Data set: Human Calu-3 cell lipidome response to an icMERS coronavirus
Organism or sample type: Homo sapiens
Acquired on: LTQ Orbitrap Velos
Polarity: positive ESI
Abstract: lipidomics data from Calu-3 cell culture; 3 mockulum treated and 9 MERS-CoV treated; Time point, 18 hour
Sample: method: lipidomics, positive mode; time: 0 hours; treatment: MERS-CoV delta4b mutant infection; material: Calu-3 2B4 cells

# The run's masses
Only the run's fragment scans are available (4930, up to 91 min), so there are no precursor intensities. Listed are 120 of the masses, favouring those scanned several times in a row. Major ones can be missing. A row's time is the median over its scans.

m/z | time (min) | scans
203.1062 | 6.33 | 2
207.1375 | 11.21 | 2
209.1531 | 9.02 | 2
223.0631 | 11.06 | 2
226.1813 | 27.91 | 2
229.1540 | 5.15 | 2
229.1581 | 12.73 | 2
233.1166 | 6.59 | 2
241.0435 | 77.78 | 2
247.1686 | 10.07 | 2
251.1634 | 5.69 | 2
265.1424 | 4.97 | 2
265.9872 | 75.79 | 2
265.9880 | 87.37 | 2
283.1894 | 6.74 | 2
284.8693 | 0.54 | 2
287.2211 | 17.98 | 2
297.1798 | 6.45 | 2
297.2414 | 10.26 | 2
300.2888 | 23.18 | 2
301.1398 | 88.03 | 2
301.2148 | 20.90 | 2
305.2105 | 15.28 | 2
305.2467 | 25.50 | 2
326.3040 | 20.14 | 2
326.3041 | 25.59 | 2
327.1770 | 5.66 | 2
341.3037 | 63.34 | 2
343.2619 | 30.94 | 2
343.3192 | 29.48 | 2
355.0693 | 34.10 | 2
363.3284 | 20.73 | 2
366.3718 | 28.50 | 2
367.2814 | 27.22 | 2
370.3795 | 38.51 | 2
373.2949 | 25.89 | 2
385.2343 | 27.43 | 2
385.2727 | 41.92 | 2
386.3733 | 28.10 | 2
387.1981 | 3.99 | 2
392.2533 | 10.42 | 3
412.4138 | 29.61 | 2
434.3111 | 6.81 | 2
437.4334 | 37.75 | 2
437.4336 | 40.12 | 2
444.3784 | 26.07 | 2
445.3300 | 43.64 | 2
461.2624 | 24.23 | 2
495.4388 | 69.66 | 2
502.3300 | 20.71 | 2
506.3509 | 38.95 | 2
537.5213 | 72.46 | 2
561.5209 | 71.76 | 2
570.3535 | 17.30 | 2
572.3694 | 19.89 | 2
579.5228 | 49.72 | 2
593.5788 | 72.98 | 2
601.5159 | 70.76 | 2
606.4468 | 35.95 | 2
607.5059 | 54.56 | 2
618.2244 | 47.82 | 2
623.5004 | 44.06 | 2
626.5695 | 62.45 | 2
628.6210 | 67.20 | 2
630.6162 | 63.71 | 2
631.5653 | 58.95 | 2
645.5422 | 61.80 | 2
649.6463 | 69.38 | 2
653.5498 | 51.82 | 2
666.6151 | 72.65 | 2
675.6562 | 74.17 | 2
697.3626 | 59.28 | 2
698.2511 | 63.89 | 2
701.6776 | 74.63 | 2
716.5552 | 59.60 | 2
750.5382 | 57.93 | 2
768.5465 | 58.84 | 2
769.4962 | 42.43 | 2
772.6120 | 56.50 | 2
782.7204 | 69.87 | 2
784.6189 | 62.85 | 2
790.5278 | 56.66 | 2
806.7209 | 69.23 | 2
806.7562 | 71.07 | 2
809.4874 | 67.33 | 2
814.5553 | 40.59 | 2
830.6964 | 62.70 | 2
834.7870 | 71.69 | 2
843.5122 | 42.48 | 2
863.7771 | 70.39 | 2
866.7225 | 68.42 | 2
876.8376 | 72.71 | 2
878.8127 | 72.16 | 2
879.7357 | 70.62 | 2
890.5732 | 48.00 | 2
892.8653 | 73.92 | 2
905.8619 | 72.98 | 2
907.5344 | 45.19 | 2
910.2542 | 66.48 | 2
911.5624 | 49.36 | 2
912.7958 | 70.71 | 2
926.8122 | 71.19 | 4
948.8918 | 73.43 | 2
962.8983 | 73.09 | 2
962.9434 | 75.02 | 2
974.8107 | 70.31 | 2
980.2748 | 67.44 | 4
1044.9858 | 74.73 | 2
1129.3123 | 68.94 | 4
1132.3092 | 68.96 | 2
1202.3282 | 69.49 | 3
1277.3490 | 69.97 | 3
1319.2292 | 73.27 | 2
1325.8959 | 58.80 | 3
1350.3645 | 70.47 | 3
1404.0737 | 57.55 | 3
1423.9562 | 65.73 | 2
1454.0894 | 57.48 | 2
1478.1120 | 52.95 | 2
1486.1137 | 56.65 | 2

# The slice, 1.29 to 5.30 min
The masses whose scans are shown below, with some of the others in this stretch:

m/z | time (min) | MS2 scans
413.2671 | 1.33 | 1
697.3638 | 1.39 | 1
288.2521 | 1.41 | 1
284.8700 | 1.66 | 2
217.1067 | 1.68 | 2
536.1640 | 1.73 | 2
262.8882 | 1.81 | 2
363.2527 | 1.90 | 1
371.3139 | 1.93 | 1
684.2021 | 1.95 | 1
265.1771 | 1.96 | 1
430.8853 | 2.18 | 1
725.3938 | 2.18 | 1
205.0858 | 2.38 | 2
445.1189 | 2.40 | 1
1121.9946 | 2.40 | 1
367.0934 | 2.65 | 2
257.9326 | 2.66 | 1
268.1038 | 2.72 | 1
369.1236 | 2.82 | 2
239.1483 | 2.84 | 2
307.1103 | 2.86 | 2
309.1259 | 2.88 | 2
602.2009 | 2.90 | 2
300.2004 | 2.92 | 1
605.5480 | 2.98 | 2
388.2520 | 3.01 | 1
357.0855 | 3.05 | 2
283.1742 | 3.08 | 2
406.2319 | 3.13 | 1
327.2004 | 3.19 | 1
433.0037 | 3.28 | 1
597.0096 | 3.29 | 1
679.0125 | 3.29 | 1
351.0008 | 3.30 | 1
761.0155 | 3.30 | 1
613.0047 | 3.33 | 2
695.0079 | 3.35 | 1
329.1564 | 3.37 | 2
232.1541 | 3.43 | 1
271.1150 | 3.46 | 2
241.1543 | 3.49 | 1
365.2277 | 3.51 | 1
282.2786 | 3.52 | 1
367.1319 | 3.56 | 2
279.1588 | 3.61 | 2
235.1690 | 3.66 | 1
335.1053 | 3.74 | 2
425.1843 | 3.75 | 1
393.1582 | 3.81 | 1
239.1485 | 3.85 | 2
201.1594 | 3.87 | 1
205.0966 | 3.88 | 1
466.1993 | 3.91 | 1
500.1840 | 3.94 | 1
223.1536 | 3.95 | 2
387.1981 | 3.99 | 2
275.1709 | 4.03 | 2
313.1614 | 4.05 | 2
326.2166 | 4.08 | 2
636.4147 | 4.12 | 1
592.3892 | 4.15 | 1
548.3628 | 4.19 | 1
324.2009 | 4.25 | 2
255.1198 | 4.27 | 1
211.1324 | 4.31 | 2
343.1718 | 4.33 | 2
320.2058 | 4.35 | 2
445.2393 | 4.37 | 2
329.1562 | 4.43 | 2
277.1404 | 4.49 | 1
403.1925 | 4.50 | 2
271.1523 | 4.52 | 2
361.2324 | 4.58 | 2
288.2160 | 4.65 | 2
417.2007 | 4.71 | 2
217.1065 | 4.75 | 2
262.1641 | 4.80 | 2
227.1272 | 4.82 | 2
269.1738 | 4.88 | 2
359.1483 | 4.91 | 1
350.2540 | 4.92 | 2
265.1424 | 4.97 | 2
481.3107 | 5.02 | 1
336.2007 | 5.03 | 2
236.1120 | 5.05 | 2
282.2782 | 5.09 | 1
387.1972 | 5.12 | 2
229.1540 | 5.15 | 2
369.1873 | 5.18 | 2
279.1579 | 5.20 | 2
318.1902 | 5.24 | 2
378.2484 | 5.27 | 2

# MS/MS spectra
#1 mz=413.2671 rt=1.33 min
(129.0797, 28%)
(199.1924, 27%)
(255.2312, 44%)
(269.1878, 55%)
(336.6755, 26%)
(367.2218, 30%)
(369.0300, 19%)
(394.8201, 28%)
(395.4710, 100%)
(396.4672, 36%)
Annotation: Best ion formula, uncertain: C26H37O4+. Some main peaks are unassigned, so the spectrum may be mixed.

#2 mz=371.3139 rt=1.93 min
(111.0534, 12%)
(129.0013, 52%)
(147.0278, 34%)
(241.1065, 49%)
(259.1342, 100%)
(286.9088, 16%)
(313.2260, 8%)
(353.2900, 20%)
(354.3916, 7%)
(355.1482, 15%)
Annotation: Best ion formula, uncertain: C22H43O4+. Some main peaks are unassigned, so the spectrum may be mixed.

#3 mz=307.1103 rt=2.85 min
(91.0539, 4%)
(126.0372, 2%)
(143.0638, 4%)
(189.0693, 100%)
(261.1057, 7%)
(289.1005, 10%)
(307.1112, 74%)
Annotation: Best ion formula, uncertain: C15H19N2O3S+.
Structure candidates for C15H18N2O3S [M+H]+, most likely first: CC1(C)SC(CNC(=O)Cc2ccccc2)=NC1C(=O)O (in silico) (13%); other (87%)

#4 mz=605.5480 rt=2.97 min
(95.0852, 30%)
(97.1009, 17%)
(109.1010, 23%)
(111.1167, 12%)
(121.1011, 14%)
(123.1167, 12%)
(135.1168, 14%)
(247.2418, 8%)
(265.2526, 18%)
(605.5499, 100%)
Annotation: Composition C39H73O4+; not identified further. Likely class: Glycerolipids.

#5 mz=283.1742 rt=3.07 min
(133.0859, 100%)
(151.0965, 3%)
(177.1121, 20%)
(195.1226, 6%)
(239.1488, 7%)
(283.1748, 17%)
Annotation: C12H26O7, seen as [M+H]+; assigned to Hexaethylene glycol, OCCOCCOCCOCCOCCOCCO. Likely class: Organooxygen compounds.
Structure candidates for C12H26O7 [M+H]+, most likely first: Hexaethylene glycol, OCCOCCOCCOCCOCCOCCO (96%); other (4%)

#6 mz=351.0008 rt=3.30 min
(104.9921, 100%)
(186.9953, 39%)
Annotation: Likely salt cluster ion: C8H12O8Na5+.

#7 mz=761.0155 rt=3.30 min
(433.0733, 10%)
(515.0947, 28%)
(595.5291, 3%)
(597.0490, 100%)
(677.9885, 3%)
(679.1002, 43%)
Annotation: Likely salt cluster ion: C18H27O18Na10+. A better scan would help confirm this.

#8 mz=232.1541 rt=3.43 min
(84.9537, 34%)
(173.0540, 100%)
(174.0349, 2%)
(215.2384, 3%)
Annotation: Best ion formula, uncertain: C11H22NO4+. A better scan would help confirm this. Some main peaks are unassigned, so the spectrum may be mixed.

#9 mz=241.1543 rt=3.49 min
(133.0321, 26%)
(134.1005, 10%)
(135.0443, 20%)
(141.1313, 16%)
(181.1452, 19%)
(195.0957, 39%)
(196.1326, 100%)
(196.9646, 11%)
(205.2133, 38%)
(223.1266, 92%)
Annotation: Best ion formula, uncertain: C12H21N2O3+. Some main peaks are unassigned, so the spectrum may be mixed.

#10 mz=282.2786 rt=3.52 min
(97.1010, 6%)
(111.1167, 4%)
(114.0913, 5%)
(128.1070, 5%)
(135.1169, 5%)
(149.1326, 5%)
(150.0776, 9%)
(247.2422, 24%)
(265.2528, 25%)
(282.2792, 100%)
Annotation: A weak lead: FA 18:1 amide, C18H35NO, [M+H]+.

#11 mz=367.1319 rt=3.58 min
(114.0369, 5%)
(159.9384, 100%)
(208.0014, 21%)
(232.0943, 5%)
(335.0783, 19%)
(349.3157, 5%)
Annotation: Composition C17H23N2O5S+; not identified further. A better scan would help confirm this. Some main peaks are unassigned, so the spectrum may be mixed.

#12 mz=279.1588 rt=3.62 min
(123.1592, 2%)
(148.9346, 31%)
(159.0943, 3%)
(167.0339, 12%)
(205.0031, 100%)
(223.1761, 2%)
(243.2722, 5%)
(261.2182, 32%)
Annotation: Best ion formula, uncertain: C16H23O4+. A better scan would help confirm this. Some main peaks are unassigned, so the spectrum may be mixed.

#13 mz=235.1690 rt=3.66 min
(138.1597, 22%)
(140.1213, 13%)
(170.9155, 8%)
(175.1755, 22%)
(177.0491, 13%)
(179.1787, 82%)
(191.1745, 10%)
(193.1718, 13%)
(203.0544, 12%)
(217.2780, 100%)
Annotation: Best ion formula, uncertain: C15H23O2+. A better scan would help confirm this. Some main peaks are unassigned, so the spectrum may be mixed.

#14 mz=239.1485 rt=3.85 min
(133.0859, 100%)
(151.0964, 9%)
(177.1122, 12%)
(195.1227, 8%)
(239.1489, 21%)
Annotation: [M+H]+ of C10H22O6: pentaethylene glycol, OCCOCCOCCOCCOCCO, or an isomer much like it. Likely class: Organooxygen compounds.
Structure candidates for C10H22O6 [M+H]+, most likely first: pentaethylene glycol, OCCOCCOCCOCCOCCO (47%); other (53%)

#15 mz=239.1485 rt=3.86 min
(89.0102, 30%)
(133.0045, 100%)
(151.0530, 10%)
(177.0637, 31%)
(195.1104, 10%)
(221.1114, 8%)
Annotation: Composition C10H23O6+; not identified further. A better scan would help confirm this. Some main peaks are unassigned, so the spectrum may be mixed.

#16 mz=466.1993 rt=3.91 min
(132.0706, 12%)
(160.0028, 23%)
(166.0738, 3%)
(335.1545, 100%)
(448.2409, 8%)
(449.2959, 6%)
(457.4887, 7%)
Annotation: C22H32N3O6S+; most likely C22H31N3O6S as [M+H]+. No structure assigned. A better scan would help confirm this.
Structure candidates for C22H31N3O6S [M+H]+, most likely first: CC1(C)SC(C(NC(=O)Cc2ccccc2)C(=O)NCCCCCC(=O)O)NC1C(=O)O (34%); other (66%)

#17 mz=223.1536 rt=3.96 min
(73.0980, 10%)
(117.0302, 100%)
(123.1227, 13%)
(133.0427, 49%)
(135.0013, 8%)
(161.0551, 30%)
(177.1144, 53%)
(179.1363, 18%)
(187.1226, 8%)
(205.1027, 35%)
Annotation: Composition C10H23O5+; not identified further. A better scan would help confirm this. Some main peaks are unassigned, so the spectrum may be mixed.

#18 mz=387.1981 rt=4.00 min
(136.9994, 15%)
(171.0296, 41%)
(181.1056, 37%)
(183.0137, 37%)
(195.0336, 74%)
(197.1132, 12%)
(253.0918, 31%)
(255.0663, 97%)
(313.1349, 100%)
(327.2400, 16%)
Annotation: Best ion formula, uncertain: C17H32NaO8+. A better scan would help confirm this. Some main peaks are unassigned, so the spectrum may be mixed.

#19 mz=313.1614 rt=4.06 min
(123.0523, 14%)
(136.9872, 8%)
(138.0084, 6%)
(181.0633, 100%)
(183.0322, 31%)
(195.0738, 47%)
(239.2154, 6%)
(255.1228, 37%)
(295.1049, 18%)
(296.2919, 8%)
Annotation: Best ion formula, uncertain: C14H26NaO6+. A better scan would help confirm this.

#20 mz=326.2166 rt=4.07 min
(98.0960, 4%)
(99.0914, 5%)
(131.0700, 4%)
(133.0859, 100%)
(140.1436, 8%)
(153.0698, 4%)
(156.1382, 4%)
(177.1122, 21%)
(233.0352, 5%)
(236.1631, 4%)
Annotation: C14H32NO7+; most likely C14H28O7 as [M+NH4]+. No structure assigned.
Structure candidates, most likely first: 21-Crown-7, C1COCCOCCOCCOCCOCCOCCO1 as [M+NH4]+ (50%); C=COCCOCCOCCOCCOCCOCCO as [M+NH4]+ (14%); 2-methyl-1,3,6,9,12,15,18-heptaoxacycloicosane, CC1OCCOCCOCCOCCOCCOCCO1 as [M+NH4]+ (5%); NCCOCCOCCOCCOCCOCCOCCO as [M+H]+ (4%); other (27%)

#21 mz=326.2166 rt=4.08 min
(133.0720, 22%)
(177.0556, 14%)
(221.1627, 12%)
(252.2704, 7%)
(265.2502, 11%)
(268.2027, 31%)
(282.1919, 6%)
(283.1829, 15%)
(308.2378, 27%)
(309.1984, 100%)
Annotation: Composition C14H32NO7+; not identified further. A better scan would help confirm this. Some main peaks are unassigned, so the spectrum may be mixed.

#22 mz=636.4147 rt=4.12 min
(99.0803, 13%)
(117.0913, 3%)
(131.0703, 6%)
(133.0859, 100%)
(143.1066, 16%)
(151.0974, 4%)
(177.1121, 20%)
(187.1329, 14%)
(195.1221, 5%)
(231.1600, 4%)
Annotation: Best ion formula, uncertain: C28H62NO14+.
Structure candidates for C28H58O14 [M+NH4]+, most likely first: OCCOCCOCCOCCOCCOCCOCCCCOCCOCCOCCOCCOCCOCCO (in silico) (8%); OCCOCCOCCOCCOCCOCCCCOCCOCCOCCOCCOCCOCCOCCO (in silico) (3%); other (89%)

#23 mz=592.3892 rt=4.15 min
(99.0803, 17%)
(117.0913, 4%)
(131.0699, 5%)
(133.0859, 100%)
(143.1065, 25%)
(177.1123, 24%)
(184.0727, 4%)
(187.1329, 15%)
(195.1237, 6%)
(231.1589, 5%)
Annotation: Best ion formula, uncertain: C26H58NO13+.
Structure candidates for C26H54O13 [M+NH4]+, most likely first: OCCOCCOCCOCCOCCOCCCCOCCOCCOCCOCCOCCOCCO (12%); other (88%)

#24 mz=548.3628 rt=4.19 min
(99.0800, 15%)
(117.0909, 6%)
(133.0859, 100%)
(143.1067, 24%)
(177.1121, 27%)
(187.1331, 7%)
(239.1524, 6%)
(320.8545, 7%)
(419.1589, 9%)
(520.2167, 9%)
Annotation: C24H54NO12+; most likely C24H50O12 as [M+NH4]+. No structure assigned. Likely class: Organooxygen compounds.

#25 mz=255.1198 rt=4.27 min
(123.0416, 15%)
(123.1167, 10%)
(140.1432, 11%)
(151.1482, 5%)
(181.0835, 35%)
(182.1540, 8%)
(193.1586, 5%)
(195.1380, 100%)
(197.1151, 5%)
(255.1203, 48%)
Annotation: Fragments with one fitting formula: 123.1167 C9H15+.

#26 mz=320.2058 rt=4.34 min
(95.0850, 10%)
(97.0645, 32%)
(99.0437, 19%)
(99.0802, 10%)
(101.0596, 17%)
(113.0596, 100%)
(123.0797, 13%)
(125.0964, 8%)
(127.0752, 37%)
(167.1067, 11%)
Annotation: C15H30NO6+; most likely C15H26O6 as [M+NH4]+. No structure assigned.
Structure candidates for C15H26O6 [M+NH4]+, most likely first: CC1(C)OCC(C2OC(C)(C)OC2C2COC(C)(C)O2)O1 (21%); other (79%)

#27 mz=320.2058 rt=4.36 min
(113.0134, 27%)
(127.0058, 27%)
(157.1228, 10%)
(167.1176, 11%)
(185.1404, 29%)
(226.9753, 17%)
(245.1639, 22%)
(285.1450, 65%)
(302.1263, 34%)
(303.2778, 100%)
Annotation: Composition C15H30NO6+; not identified further. A better scan would help confirm this. Some main peaks are unassigned, so the spectrum may be mixed.

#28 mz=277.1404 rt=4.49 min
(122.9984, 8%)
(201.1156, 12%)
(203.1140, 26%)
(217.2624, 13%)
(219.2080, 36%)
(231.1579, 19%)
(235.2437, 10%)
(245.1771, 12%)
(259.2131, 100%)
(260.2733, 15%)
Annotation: Best ion formula, uncertain: C14H22NaO4+. A better scan would help confirm this. Some main peaks are unassigned, so the spectrum may be mixed.

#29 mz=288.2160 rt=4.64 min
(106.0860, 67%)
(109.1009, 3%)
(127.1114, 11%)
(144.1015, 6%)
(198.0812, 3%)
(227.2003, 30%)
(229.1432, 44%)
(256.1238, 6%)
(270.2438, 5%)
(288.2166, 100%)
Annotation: Composition C15H30NO4+; not identified further.

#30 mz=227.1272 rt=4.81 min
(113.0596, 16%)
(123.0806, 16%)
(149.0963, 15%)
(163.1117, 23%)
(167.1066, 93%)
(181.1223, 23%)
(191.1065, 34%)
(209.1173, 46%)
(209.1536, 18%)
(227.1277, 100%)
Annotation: C12H19O4+; most likely C12H18O4 as [M+H]+. No structure assigned.

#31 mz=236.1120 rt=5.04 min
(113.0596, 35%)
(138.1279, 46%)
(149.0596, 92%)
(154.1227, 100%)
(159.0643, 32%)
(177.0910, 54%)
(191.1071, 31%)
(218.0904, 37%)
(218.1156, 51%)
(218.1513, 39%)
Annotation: Best ion formula, uncertain: C9H18NO6+. A better scan would help confirm this.

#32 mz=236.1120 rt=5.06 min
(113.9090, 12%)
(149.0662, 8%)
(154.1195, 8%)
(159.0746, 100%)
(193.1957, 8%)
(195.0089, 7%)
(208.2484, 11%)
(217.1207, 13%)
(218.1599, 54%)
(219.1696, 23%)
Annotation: Best ion formula, uncertain: C9H18NO6+. A better scan would help confirm this. Some main peaks are unassigned, so the spectrum may be mixed.

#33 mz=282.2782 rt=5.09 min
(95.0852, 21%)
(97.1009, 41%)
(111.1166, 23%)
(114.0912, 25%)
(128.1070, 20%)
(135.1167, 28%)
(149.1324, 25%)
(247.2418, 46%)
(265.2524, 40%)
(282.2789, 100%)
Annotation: Lipid FA 18:1 amide (C18H35NO, [M+H]+), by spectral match. Double-bond position and branching are not determined. Class: fatty acid amide.

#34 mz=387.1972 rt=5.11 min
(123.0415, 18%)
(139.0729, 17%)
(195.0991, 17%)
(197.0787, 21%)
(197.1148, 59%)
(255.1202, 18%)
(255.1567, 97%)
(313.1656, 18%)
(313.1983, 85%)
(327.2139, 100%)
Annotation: Best ion formula, uncertain: C17H32NaO8+. This ion alone may not settle the call.

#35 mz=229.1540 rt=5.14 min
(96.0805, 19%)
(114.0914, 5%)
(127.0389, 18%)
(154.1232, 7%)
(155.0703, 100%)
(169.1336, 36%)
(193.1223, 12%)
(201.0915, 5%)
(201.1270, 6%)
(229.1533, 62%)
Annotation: Composition C11H21N2O3+; not identified further. A better scan would help confirm this.

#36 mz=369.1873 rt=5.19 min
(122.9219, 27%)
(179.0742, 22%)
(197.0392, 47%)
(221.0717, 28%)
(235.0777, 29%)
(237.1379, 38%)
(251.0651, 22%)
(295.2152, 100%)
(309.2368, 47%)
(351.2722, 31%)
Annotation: Best ion formula, uncertain: C17H30NaO7+. A better scan would help confirm this. Some main peaks are unassigned, so the spectrum may be mixed.

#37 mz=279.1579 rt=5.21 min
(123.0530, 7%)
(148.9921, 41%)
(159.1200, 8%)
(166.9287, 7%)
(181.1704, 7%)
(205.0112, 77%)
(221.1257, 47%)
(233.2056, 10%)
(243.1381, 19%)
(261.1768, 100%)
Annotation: Best ion formula, uncertain: C16H23O4+. Some main peaks are unassigned, so the spectrum may be mixed.

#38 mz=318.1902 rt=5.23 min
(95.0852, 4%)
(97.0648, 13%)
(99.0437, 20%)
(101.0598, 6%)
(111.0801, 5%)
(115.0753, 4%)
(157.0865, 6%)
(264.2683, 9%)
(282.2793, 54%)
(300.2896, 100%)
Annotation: Best ion formula, uncertain: C15H28NO6+. A better scan would help confirm this.

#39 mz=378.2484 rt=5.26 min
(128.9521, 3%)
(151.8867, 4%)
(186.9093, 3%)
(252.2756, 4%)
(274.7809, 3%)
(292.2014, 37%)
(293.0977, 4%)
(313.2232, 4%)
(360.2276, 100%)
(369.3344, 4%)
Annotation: Best ion formula, uncertain: C18H36NO7+. This ion alone may not settle the call.

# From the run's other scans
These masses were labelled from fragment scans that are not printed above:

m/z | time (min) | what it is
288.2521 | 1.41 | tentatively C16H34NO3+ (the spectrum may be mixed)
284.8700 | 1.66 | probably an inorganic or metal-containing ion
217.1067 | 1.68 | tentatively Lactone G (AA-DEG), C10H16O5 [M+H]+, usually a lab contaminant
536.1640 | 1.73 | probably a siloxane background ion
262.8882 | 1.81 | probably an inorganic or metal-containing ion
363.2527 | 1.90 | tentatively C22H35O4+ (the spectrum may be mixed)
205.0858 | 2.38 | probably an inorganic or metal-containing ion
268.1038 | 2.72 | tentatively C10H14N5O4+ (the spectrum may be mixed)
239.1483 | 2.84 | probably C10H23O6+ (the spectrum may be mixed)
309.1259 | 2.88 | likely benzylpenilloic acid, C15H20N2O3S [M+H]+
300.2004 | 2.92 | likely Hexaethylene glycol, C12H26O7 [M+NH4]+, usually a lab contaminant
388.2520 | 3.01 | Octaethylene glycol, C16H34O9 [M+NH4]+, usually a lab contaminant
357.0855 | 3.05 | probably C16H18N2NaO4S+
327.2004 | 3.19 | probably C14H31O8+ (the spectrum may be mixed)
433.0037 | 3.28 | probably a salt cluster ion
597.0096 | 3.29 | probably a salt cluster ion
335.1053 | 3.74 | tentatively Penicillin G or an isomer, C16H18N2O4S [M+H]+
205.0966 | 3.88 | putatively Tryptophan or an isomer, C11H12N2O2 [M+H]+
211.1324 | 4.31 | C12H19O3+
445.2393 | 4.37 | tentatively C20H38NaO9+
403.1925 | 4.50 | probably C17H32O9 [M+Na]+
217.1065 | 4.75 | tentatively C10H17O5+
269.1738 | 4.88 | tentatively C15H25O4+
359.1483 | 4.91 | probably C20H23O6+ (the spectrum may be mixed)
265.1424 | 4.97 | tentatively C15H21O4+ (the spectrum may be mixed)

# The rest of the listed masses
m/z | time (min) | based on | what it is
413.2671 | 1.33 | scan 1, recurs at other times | tentatively C26H37O4+ (the spectrum may be mixed) (perhaps background, or a peak's tail)
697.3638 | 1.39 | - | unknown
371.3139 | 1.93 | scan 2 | tentatively C22H43O4+ (the spectrum may be mixed)
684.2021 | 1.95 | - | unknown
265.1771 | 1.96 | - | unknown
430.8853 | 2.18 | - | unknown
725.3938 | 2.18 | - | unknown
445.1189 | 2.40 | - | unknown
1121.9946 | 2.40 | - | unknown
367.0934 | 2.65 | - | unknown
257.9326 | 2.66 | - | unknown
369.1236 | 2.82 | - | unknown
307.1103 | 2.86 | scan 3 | tentatively C15H19N2O3S+
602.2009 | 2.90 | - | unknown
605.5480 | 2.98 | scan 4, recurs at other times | C39H73O4+ (perhaps background, or a peak's tail)
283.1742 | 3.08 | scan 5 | Hexaethylene glycol, C12H26O7 [M+H]+, usually a lab contaminant
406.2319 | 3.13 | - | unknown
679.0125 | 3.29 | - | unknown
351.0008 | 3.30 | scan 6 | probably a salt cluster ion
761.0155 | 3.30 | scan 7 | probably a salt cluster ion
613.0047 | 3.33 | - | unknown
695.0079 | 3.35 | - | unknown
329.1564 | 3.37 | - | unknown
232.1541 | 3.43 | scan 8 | tentatively C11H22NO4+ (the spectrum may be mixed)
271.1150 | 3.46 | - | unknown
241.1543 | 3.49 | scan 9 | tentatively C12H21N2O3+ (the spectrum may be mixed)
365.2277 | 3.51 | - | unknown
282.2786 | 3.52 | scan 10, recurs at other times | tentatively FA 18:1 amide, C18H35NO [M+H]+, usually a lab contaminant (perhaps background, or a peak's tail)
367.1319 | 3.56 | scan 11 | probably C17H23N2O5S+ (the spectrum may be mixed)
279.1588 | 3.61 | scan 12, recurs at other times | tentatively C16H23O4+ (the spectrum may be mixed) (perhaps background, or a peak's tail)
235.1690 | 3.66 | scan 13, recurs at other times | tentatively C15H23O2+ (the spectrum may be mixed) (perhaps background, or a peak's tail)
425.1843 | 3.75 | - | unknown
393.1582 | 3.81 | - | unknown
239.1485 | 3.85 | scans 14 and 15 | pentaethylene glycol or an isomer, C10H22O6 [M+H]+, usually a lab contaminant
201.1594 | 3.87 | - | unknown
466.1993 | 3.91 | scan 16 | probably C22H31N3O6S [M+H]+
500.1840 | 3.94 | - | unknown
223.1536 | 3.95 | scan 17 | probably C10H23O5+ (the spectrum may be mixed)
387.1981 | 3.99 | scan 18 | tentatively C17H32NaO8+ (the spectrum may be mixed)
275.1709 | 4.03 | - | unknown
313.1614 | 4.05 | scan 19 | tentatively C14H26NaO6+
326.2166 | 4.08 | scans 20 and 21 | probably C14H28O7 [M+NH4]+
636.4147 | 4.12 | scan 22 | tentatively C28H62NO14+
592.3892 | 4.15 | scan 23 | tentatively C26H58NO13+
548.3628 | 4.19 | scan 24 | probably C24H50O12 [M+NH4]+
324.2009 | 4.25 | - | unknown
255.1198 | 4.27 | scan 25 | unknown
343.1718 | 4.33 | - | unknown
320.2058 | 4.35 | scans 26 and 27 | probably C15H26O6 [M+NH4]+
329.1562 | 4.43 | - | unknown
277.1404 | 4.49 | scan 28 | tentatively C14H22NaO4+ (the spectrum may be mixed)
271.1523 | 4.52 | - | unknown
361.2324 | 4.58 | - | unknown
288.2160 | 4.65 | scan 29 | C15H30NO4+
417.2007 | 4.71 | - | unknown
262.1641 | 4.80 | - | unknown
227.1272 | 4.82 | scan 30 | probably C12H18O4 [M+H]+
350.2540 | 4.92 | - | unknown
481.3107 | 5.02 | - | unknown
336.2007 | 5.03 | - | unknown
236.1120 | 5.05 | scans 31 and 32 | tentatively C9H18NO6+
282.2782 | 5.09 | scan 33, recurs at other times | putatively FA 18:1 amide, C18H35NO [M+H]+, usually a lab contaminant (perhaps background, or a peak's tail)
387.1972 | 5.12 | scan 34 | tentatively C17H32NaO8+
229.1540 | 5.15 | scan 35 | probably C11H21N2O3+
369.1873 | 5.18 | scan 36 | tentatively C17H30NaO7+ (the spectrum may be mixed)
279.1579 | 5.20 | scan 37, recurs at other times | tentatively C16H23O4+ (the spectrum may be mixed) (perhaps background, or a peak's tail)
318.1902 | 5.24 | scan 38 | tentatively C15H28NO6+
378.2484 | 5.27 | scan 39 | tentatively C18H36NO7+